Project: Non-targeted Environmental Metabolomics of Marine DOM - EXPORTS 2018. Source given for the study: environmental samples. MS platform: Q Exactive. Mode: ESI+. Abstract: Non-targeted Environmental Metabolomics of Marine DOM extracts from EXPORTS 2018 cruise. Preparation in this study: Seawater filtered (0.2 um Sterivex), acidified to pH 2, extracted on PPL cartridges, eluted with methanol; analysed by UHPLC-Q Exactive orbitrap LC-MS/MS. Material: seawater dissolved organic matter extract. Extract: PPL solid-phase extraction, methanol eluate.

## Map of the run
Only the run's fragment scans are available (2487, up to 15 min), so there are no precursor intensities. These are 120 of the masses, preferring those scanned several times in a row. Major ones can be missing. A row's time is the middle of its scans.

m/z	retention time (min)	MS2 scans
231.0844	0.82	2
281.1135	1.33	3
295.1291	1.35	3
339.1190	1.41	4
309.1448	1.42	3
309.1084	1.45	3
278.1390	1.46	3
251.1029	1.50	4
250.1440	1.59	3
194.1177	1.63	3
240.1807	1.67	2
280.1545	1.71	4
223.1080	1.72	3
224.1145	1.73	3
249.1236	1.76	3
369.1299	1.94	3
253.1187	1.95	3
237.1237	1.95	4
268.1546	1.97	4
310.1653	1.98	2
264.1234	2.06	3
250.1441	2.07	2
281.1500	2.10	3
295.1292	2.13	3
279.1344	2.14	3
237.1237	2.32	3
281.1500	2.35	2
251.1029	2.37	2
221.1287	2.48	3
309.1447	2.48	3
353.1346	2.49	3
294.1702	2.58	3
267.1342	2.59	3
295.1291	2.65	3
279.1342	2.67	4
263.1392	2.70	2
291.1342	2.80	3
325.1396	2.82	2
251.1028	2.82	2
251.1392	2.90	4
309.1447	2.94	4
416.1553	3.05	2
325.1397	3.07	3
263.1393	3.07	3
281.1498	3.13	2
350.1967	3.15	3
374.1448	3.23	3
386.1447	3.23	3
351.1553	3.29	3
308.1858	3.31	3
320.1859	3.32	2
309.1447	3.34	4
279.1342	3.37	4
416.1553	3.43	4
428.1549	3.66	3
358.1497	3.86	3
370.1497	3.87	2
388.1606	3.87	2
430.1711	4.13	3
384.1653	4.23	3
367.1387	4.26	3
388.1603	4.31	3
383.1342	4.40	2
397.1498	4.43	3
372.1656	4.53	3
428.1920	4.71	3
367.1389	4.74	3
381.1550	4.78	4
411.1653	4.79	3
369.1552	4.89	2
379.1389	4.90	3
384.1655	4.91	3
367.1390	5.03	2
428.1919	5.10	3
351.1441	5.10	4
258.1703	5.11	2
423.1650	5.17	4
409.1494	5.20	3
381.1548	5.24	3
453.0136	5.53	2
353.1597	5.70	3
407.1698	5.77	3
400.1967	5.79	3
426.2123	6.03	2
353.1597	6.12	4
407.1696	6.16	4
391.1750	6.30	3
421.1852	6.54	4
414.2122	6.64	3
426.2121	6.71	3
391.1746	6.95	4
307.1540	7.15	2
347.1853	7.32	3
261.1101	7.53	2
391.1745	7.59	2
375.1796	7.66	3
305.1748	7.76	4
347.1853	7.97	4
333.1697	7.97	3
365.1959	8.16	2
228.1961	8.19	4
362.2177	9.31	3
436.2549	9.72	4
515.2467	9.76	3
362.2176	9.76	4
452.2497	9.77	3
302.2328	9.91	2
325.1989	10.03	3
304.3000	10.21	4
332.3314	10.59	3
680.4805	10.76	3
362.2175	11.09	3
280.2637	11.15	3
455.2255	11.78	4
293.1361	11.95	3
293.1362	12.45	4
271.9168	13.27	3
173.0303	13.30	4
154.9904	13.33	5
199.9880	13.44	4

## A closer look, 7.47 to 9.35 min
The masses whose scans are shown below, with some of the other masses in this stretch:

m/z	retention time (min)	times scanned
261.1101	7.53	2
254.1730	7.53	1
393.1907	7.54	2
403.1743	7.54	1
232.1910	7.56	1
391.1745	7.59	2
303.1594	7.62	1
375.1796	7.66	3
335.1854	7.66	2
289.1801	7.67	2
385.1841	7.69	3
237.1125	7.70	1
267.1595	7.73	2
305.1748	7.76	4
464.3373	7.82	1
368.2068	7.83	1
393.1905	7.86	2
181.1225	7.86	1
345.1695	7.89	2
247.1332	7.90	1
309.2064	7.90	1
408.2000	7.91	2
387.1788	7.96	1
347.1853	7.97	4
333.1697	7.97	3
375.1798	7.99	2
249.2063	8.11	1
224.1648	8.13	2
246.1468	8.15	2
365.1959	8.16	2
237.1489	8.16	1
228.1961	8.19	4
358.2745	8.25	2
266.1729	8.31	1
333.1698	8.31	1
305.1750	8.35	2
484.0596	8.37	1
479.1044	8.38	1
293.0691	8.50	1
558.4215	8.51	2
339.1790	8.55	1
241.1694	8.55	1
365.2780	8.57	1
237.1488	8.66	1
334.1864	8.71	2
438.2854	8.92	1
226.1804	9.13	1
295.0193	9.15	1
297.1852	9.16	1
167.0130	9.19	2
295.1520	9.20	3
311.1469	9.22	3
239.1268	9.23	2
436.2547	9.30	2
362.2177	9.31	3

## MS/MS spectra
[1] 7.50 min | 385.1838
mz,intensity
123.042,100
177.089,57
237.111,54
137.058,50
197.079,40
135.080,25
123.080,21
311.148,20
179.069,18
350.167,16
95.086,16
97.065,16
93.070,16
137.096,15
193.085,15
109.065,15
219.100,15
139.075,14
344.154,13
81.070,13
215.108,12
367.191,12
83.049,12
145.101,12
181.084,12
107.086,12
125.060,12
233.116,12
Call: Best ion formula, uncertain: C17H30NaO8+. This ion alone may not settle the call. (p = 0.73).
Peaks:
81.070 C6H9+
83.049 C5H7O+
93.070 C7H9+
95.086 C7H11+
97.065 C6H9O+
107.086 C8H11+
109.065 C7H9O+
123.042 C5H8NaO2+
125.060 C7H9O2+
135.080 C9H11O+
137.058 C6H10NaO2+
137.096 C9H13O+
139.075 C8H11O2+
145.101 C11H13+
177.089 C9H14NaO2+
179.069 C8H12NaO3+
181.084 C8H14NaO3+
197.079 C8H14NaO4+
215.108 C14H15O2+
233.116 C12H18NaO3+
237.111 C11H18NaO4+
311.148 C14H24NaO6+ loss of C3H6O2

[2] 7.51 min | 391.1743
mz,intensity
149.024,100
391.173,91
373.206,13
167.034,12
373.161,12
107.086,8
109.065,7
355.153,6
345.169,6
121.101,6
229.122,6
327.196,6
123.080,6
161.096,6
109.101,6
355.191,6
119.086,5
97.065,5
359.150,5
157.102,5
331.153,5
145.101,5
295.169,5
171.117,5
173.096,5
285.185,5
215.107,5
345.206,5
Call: Ranked ion formulas (unconfirmed): C21H27O7+ 0.62. Top candidate: [M+H]+ of C21H26O7. Assuming C21H27O7+: assigned product ions: 359.150 C20H23O6+, 345.169 C20H25O5+, 295.169 C20H23O2+, 285.185 C19H25O2+, 229.122 C15H17O2+, 215.107 C14H15O2+, 173.096 C12H13O+, 171.117 C13H15+, 167.034 C8H7O4+, 161.096 C11H13O+, 157.102 C12H13+, 149.024 C8H5O3+, 145.101 C11H13+, 121.101 C9H13+, 119.086 C9H11+, 109.101 C8H13+, 109.065 C7H9O+, 107.086 C8H11+, 97.065 C6H9O+.

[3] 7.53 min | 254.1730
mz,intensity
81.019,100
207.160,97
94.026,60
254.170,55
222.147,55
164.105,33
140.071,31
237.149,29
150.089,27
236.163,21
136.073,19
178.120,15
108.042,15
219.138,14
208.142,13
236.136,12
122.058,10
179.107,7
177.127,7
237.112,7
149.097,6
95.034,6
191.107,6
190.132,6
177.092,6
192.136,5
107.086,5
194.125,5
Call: Ranked ion formulas (unconfirmed): C12H25NNaO3+ 0.19. Precursor loses H2O to 236.163, CH4O to 222.147.

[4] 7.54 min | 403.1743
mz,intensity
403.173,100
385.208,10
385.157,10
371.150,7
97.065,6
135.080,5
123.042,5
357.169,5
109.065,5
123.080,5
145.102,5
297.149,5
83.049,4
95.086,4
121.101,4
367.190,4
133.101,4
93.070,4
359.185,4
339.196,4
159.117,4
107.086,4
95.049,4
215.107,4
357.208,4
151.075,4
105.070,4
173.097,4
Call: Best ion formula, uncertain: C20H28NaO7+. A better scan would help confirm this. (p = 0.70).
Peaks:
83.049 C5H7O+
93.070 C7H9+
95.049 C6H7O+
95.086 C7H11+
97.065 C6H9O+
105.070 C8H9+
107.086 C8H11+
109.065 C7H9O+
121.101 C9H13+
123.042 C5H8NaO2+
133.101 C10H13+
135.080 C9H11O+
145.102 C11H13+
151.075 C9H11O2+
159.117 C12H15+
173.097 C12H13O+
215.107 C14H15O2+
297.149 C19H21O3+
403.173 C20H28NaO7+ precursor

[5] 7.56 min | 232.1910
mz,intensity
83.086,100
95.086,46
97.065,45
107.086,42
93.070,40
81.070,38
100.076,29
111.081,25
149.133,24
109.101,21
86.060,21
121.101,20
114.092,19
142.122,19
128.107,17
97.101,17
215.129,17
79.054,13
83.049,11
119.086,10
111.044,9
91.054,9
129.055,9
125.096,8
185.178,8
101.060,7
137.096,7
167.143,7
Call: The ion is C12H26NO3+. (p = 0.98).
Peaks:
79.054 C6H7+
81.070 C6H9+
83.049 C5H7O+
83.086 C6H11+
86.060 C4H8NO+
91.054 C7H7+
93.070 C7H9+
95.086 C7H11+
97.065 C6H9O+
97.101 C7H13+
100.076 C5H10NO+
101.060 C5H9O2+
107.086 C8H11+
109.101 C8H13+
111.044 C6H7O2+
111.081 C7H11O+
114.092 C6H12NO+
119.086 C9H11+
121.101 C9H13+
125.096 C8H13O+
128.107 C7H14NO+
137.096 C9H13O+
142.122 C8H16NO+ loss of C4H10O2
149.133 C11H17+
167.143 C11H19O+

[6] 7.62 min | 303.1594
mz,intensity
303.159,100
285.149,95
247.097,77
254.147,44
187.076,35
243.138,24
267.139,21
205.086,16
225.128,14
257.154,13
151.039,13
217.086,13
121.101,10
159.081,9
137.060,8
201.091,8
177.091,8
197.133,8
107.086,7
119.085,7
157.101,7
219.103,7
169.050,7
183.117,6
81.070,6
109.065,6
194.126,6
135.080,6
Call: The ion is C18H23O4+. (p = 1.00).
Peaks:
81.070 C6H9+
107.086 C8H11+
109.065 C7H9O+
119.085 C9H11+
121.101 C9H13+
135.080 C9H11O+
137.060 C8H9O2+
151.039 C8H7O3+
157.101 C12H13+
159.081 C11H11O+
169.050 C8H9O4+
177.091 C11H13O2+
183.117 C14H15+
187.076 C12H11O2+
197.133 C15H17+
201.091 C13H13O2+
205.086 C12H13O3+ loss of C6H10O
217.086 C13H13O3+ loss of C5H10O
219.103 C13H15O3+ loss of C5H8O
225.128 C16H17O+ loss of C2H6O3
243.138 C16H19O2+ loss of C2H4O2
247.097 C14H15O4+ loss of C4H8
257.154 C17H21O2+ loss of CH2O2
267.139 C18H19O2+ loss of 2 H2O
285.149 C18H21O3+ loss of H2O
303.159 C18H23O4+ precursor

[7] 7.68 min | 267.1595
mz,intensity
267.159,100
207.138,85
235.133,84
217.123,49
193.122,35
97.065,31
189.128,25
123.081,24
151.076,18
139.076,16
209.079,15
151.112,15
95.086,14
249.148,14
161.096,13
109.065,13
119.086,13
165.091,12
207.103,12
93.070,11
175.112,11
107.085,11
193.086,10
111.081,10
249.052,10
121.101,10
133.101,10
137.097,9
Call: The ion is C15H23O4+. (p = 1.00).
Peaks:
93.070 C7H9+
95.086 C7H11+
97.065 C6H9O+
107.085 C8H11+
109.065 C7H9O+
111.081 C7H11O+
119.086 C9H11+
121.101 C9H13+
133.101 C10H13+
137.097 C9H13O+
139.076 C8H11O2+
151.076 C9H11O2+
151.112 C10H15O+
161.096 C11H13O+
165.091 C10H13O2+
175.112 C12H15O+ loss of C3H8O3
189.128 C13H17O+ loss of C2H6O3
193.086 C11H13O3+ loss of C4H10O
193.122 C12H17O2+ loss of C3H6O2
207.138 C13H19O2+ loss of C2H4O2
217.123 C14H17O2+
235.133 C14H19O3+ loss of CH4O
249.148 C15H21O3+ loss of H2O
267.159 C15H23O4+ precursor

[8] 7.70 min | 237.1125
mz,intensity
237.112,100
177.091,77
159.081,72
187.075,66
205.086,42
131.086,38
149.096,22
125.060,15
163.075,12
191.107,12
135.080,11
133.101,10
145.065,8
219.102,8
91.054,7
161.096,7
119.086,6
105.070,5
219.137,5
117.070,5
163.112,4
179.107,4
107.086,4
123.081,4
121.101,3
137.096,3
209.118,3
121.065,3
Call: The ion is C13H17O4+. (p = 1.00).
Peaks:
91.054 C7H7+
105.070 C8H9+
107.086 C8H11+
117.070 C9H9+
119.086 C9H11+
121.101 C9H13+
125.060 C7H9O2+
131.086 C10H11+
133.101 C10H13+
135.080 C9H11O+
137.096 C9H13O+
145.065 C10H9O+ loss of C3H8O3
149.096 C10H13O+ loss of C3H4O3
159.081 C11H11O+ loss of C2H6O3
161.096 C11H13O+ loss of C2H4O3
163.075 C10H11O2+ loss of C3H6O2
163.112 C11H15O+ loss of C2H2O3
177.091 C11H13O2+ loss of C2H4O2
179.107 C11H15O2+ loss of C2H2O2
187.075 C12H11O2+
191.107 C12H15O2+ loss of CH2O2
205.086 C12H13O3+ loss of CH4O
219.102 C13H15O3+ loss of H2O
237.112 C13H17O4+ precursor

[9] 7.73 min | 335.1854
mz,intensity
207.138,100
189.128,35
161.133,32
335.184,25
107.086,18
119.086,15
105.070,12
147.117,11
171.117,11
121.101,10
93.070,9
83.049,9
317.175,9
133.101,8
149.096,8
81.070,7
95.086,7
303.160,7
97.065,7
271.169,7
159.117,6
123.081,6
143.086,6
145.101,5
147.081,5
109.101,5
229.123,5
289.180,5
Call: The ion is C19H27O5+. (p = 0.92).
Peaks:
81.070 C6H9+
83.049 C5H7O+
93.070 C7H9+
95.086 C7H11+
97.065 C6H9O+
105.070 C8H9+
107.086 C8H11+
109.101 C8H13+
119.086 C9H11+
121.101 C9H13+
133.101 C10H13+
143.086 C11H11+
145.101 C11H13+
147.081 C10H11O+
147.117 C11H15+
149.096 C10H13O+
159.117 C12H15+
161.133 C12H17+
171.117 C13H15+
189.128 C13H17O+
207.138 C13H19O2+
229.123 C15H17O2+
271.169 C18H23O2+ loss of CH2O2 + H2O
289.180 C18H25O3+ loss of CH2O2
303.160 C18H23O4+ loss of CH4O
317.175 C19H25O4+ loss of H2O
335.184 C19H27O5+ precursor

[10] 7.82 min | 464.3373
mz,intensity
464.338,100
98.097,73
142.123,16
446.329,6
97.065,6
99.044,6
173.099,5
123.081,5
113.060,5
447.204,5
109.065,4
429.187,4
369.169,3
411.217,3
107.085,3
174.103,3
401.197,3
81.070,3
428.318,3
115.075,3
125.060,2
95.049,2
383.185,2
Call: Likely formula C27H45NO5 ([M+H]+, ion C27H46NO5+). (p = 0.86).
Peaks:
97.065 C6H9O+
98.097 C6H12N+
99.044 C5H7O2+
109.065 C7H9O+
113.060 C6H9O2+
142.123 C8H16NO+
464.338 C27H46NO5+ precursor

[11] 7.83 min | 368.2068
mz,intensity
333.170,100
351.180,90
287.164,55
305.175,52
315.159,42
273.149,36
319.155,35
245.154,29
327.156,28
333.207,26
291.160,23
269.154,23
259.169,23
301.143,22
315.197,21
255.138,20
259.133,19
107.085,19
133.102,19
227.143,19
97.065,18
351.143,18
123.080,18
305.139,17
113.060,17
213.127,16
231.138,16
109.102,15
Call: Likely formula C19H26O6 ([M+NH4]+, ion C19H30NO6+). (p = 0.94).
Peaks:
97.065 C6H9O+
107.085 C8H11+
109.102 C8H13+
113.060 C6H9O2+
133.102 C10H13+
227.143 C16H19O+
231.138 C15H19O2+
245.154 C16H21O2+
255.138 C17H19O2+
259.133 C16H19O3+
259.169 C17H23O2+
269.154 C18H21O2+
273.149 C17H21O3+
287.164 C18H23O3+
291.160 C17H23O4+ loss of C2H7NO2
301.143 C18H21O4+
305.139 C17H21O5+
305.175 C18H25O4+ loss of CH5NO2
315.159 C19H23O4+ loss of 2 H2O + NH3
319.155 C18H23O5+
333.170 C19H25O5+ loss of H2O + NH3
351.180 C19H27O6+ loss of NH3

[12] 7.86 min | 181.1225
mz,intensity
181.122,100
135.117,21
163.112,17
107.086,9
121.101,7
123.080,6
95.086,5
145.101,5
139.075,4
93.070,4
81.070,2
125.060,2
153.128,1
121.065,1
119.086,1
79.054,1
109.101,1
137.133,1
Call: Level 2: Dihydroactinidiolide | C11H16O2 | [M+H]+ | CC1(C)CCCC2(C)OC(=O)C=C12.
Peaks:
79.054 C6H7+
81.070 C6H9+
93.070 C7H9+ loss of C4H8O2
95.086 C7H11+ loss of C4H6O2
107.086 C8H11+ loss of C3H6O2
109.101 C8H13+ loss of C3H4O2
119.086 C9H11+ loss of C2H6O2
121.065 C8H9O+ loss of C3H8O
121.101 C9H13+ loss of C2H4O2
125.060 C7H9O2+ loss of C4H8
135.117 C10H15+ loss of CH2O2
137.133 C10H17+ loss of CO2
139.075 C8H11O2+ loss of C3H6
145.101 C11H13+ loss of 2 H2O
153.128 C10H17O+ loss of CO
163.112 C11H15O+ loss of H2O
181.122 C11H17O2+ precursor

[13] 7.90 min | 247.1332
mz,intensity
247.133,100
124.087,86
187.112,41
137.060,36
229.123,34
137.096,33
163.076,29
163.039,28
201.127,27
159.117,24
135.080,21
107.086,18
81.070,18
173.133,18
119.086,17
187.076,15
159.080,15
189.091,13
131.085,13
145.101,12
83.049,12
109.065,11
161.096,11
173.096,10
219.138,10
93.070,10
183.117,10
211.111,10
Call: The ion is C15H19O3+. (p = 1.00).
Peaks:
81.070 C6H9+
83.049 C5H7O+
93.070 C7H9+
107.086 C8H11+
109.065 C7H9O+
119.086 C9H11+
131.085 C10H11+
135.080 C9H11O+
137.060 C8H9O2+
137.096 C9H13O+
145.101 C11H13+
159.080 C11H11O+ loss of C4H8O2
159.117 C12H15+ loss of C3H4O3
161.096 C11H13O+ loss of C4H6O2
163.039 C9H7O3+ loss of C6H12
163.076 C10H11O2+ loss of C5H8O
173.096 C12H13O+ loss of C3H6O2
173.133 C13H17+ loss of C2H2O3
183.117 C14H15+ loss of CH2O2 + H2O
187.076 C12H11O2+ loss of C3H8O
187.112 C13H15O+ loss of C2H4O2
189.091 C12H13O2+ loss of C3H6O
201.127 C14H17O+ loss of CH2O2
211.111 C15H15O+ loss of 2 H2O
219.138 C14H19O2+ loss of CO
229.123 C15H17O2+ loss of H2O
247.133 C15H19O3+ precursor

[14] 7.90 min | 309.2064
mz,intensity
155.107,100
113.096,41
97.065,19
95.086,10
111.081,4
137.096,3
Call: The ion is C18H29O4+. (p = 0.99). Likely class: Organooxygen compounds.
Peaks:
95.086 C7H11+
97.065 C6H9O+
113.096 C7H13O+
155.107 C9H15O2+

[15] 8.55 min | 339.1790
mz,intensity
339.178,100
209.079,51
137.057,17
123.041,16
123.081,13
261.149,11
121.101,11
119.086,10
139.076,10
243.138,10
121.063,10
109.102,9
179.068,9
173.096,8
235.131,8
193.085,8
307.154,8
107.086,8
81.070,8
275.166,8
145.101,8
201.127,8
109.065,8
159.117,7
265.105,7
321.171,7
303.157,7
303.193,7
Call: Likely formula C16H28O6 ([M+Na]+, ion C16H28NaO6+). A better scan would help confirm this. (p = 0.78).
Peaks:
81.070 C6H9+
107.086 C8H11+
109.065 C7H9O+
109.102 C8H13+
119.086 C9H11+
121.063 C6H10NaO+
121.101 C9H13+
123.041 C5H8NaO2+
137.057 C6H10NaO2+
139.076 C8H11O2+
145.101 C11H13+
159.117 C12H15+
173.096 C12H13O+
179.068 C8H12NaO3+
201.127 C14H17O+
209.079 C9H14NaO4+
235.131 C12H20NaO3+
243.138 C16H19O2+
261.149 C16H21O3+
265.105 C12H18NaO5+ loss of C4H10O
339.178 C16H28NaO6+ precursor

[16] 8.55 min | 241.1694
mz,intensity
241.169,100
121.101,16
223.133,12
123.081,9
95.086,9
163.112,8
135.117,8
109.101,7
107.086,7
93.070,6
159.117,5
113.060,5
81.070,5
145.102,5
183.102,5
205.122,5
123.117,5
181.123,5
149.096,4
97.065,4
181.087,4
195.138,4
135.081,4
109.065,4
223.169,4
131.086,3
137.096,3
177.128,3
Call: Low-mass fragments fit 159.117 C12H15+, 145.102 C11H13+, 135.117 C10H15+, 131.086 C10H11+, 121.101 C9H13+, 109.101 C8H13+, 107.086 C8H11+, 95.086 C7H11+, 93.070 C7H9+, 81.070 C6H9+.

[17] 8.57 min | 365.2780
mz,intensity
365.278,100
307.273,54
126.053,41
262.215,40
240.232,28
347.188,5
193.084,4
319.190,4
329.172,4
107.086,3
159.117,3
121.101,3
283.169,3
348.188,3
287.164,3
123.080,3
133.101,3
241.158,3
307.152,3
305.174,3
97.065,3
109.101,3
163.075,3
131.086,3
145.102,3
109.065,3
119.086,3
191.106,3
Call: Likely Lauramidopropyl betaine, CCCCCCCCCCCC(=O)NCCC[N+](C)(C)CC(=O)[O-] or a close isomer (C19H38N2O3, [M+Na]+). (p = 0.88). Likely class: Carboxylic acids and derivatives.
Peaks:
97.065 C6H9O+
107.086 C8H11+
109.065 C7H9O+
109.101 C8H13+
119.086 C9H11+
121.101 C9H13+
126.053 C4H9NNaO2+
131.086 C10H11+
133.101 C10H13+
145.102 C11H13+
159.117 C12H15+
163.075 C10H11O2+
191.106 C12H15O2+
193.084 C9H14NaO3+
240.232 C15H30NO+
262.215 C15H29NNaO+
307.273 C17H36N2NaO+ loss of C2H2O2
365.278 C19H38N2NaO3+ precursor

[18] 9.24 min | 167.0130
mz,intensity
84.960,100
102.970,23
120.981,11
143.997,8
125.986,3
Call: Likely inorganic or metal-containing ion. (p = 0.80)

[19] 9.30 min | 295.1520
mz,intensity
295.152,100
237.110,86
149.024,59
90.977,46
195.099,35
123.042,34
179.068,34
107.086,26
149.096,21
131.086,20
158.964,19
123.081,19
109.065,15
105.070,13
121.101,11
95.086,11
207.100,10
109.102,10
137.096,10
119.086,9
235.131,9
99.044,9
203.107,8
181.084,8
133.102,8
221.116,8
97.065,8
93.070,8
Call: Best ion formula, uncertain: C14H24NaO5+. (p = 0.54).
Peaks:
93.070 C7H9+
95.086 C7H11+
97.065 C6H9O+
99.044 C5H7O2+
105.070 C8H9+
107.086 C8H11+
109.065 C7H9O+
109.102 C8H13+
119.086 C9H11+
121.101 C9H13+
123.042 C5H8NaO2+
131.086 C10H11+
133.102 C10H13+
137.096 C9H13O+
149.096 C10H13O+
179.068 C8H12NaO3+
181.084 C8H14NaO3+
195.099 C9H16NaO3+
203.107 C13H15O2+
207.100 C10H16NaO3+ loss of C4H8O2
235.131 C12H20NaO3+ loss of C2H4O2
237.110 C11H18NaO4+ loss of C3H6O
295.152 C14H24NaO5+ precursor

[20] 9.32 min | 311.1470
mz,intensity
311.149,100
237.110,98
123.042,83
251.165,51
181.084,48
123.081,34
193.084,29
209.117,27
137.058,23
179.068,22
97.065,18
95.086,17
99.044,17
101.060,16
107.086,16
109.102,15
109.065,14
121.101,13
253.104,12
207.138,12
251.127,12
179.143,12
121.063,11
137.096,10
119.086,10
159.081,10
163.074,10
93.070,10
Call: Low-mass fragments fit 137.096 C9H13O+, 121.101 C9H13+, 119.086 C9H11+, 109.102 C8H13+, 109.065 C7H9O+, 107.086 C8H11+, 101.060 C5H9O2+, 99.044 C5H7O2+, 97.065 C6H9O+, 95.086 C7H11+, 93.070 C7H9+.

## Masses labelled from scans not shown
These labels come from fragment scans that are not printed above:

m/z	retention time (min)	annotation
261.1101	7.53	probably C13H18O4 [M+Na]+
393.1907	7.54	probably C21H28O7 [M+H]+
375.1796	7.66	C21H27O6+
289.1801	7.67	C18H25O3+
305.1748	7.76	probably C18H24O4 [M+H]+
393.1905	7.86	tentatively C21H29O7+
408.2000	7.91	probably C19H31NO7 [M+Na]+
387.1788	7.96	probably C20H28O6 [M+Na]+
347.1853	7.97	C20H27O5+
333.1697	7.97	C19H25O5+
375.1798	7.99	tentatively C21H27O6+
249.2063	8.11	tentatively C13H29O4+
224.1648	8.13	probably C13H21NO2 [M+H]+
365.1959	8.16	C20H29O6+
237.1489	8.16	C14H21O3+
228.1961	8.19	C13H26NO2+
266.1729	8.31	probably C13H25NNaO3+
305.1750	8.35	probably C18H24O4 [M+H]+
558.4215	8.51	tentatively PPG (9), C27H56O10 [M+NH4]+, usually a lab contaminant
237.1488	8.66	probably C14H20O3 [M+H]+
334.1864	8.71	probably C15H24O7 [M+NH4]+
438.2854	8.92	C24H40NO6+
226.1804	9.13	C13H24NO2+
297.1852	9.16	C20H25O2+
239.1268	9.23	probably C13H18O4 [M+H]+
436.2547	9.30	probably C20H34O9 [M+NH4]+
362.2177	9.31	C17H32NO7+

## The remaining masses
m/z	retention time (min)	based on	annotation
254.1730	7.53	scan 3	unknown
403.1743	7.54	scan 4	tentatively C20H28NaO7+
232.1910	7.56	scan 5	C12H26NO3+
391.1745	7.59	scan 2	unknown
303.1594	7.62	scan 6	C18H23O4+
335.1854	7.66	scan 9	C19H27O5+
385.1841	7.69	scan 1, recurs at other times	tentatively C17H30NaO8+ (perhaps background, or a peak's tail)
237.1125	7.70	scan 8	C13H17O4+
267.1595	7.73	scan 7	C15H23O4+
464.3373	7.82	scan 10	probably C27H45NO5 [M+H]+
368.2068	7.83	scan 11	probably C19H26O6 [M+NH4]+
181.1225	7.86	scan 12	putatively Dihydroactinidiolide, C11H16O2 [M+H]+
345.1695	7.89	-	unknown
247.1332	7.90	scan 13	C15H19O3+
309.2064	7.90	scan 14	C18H29O4+
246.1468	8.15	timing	probably [M+Na]+ of the molecule that gives 224.1648 (C13H21NO2)
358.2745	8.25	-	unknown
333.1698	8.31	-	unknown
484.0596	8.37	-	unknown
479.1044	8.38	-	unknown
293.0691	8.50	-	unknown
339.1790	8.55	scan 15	probably C16H28O6 [M+Na]+
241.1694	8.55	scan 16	unknown
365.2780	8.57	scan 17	likely Lauramidopropyl betaine or an isomer, C19H38N2O3 [M+Na]+, usually a lab contaminant
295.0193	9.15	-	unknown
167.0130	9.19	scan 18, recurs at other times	probably an inorganic or metal-containing ion (perhaps background, or a peak's tail)
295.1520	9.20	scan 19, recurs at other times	tentatively C14H24NaO5+ (perhaps background, or a peak's tail)
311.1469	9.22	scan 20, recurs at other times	unknown (perhaps background, or a peak's tail)

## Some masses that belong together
- At 8.13 min, 2 masses probably come from one molecule, C13H21NO2: 224.1648 [M+H]+ and 246.1468 [M+Na]+.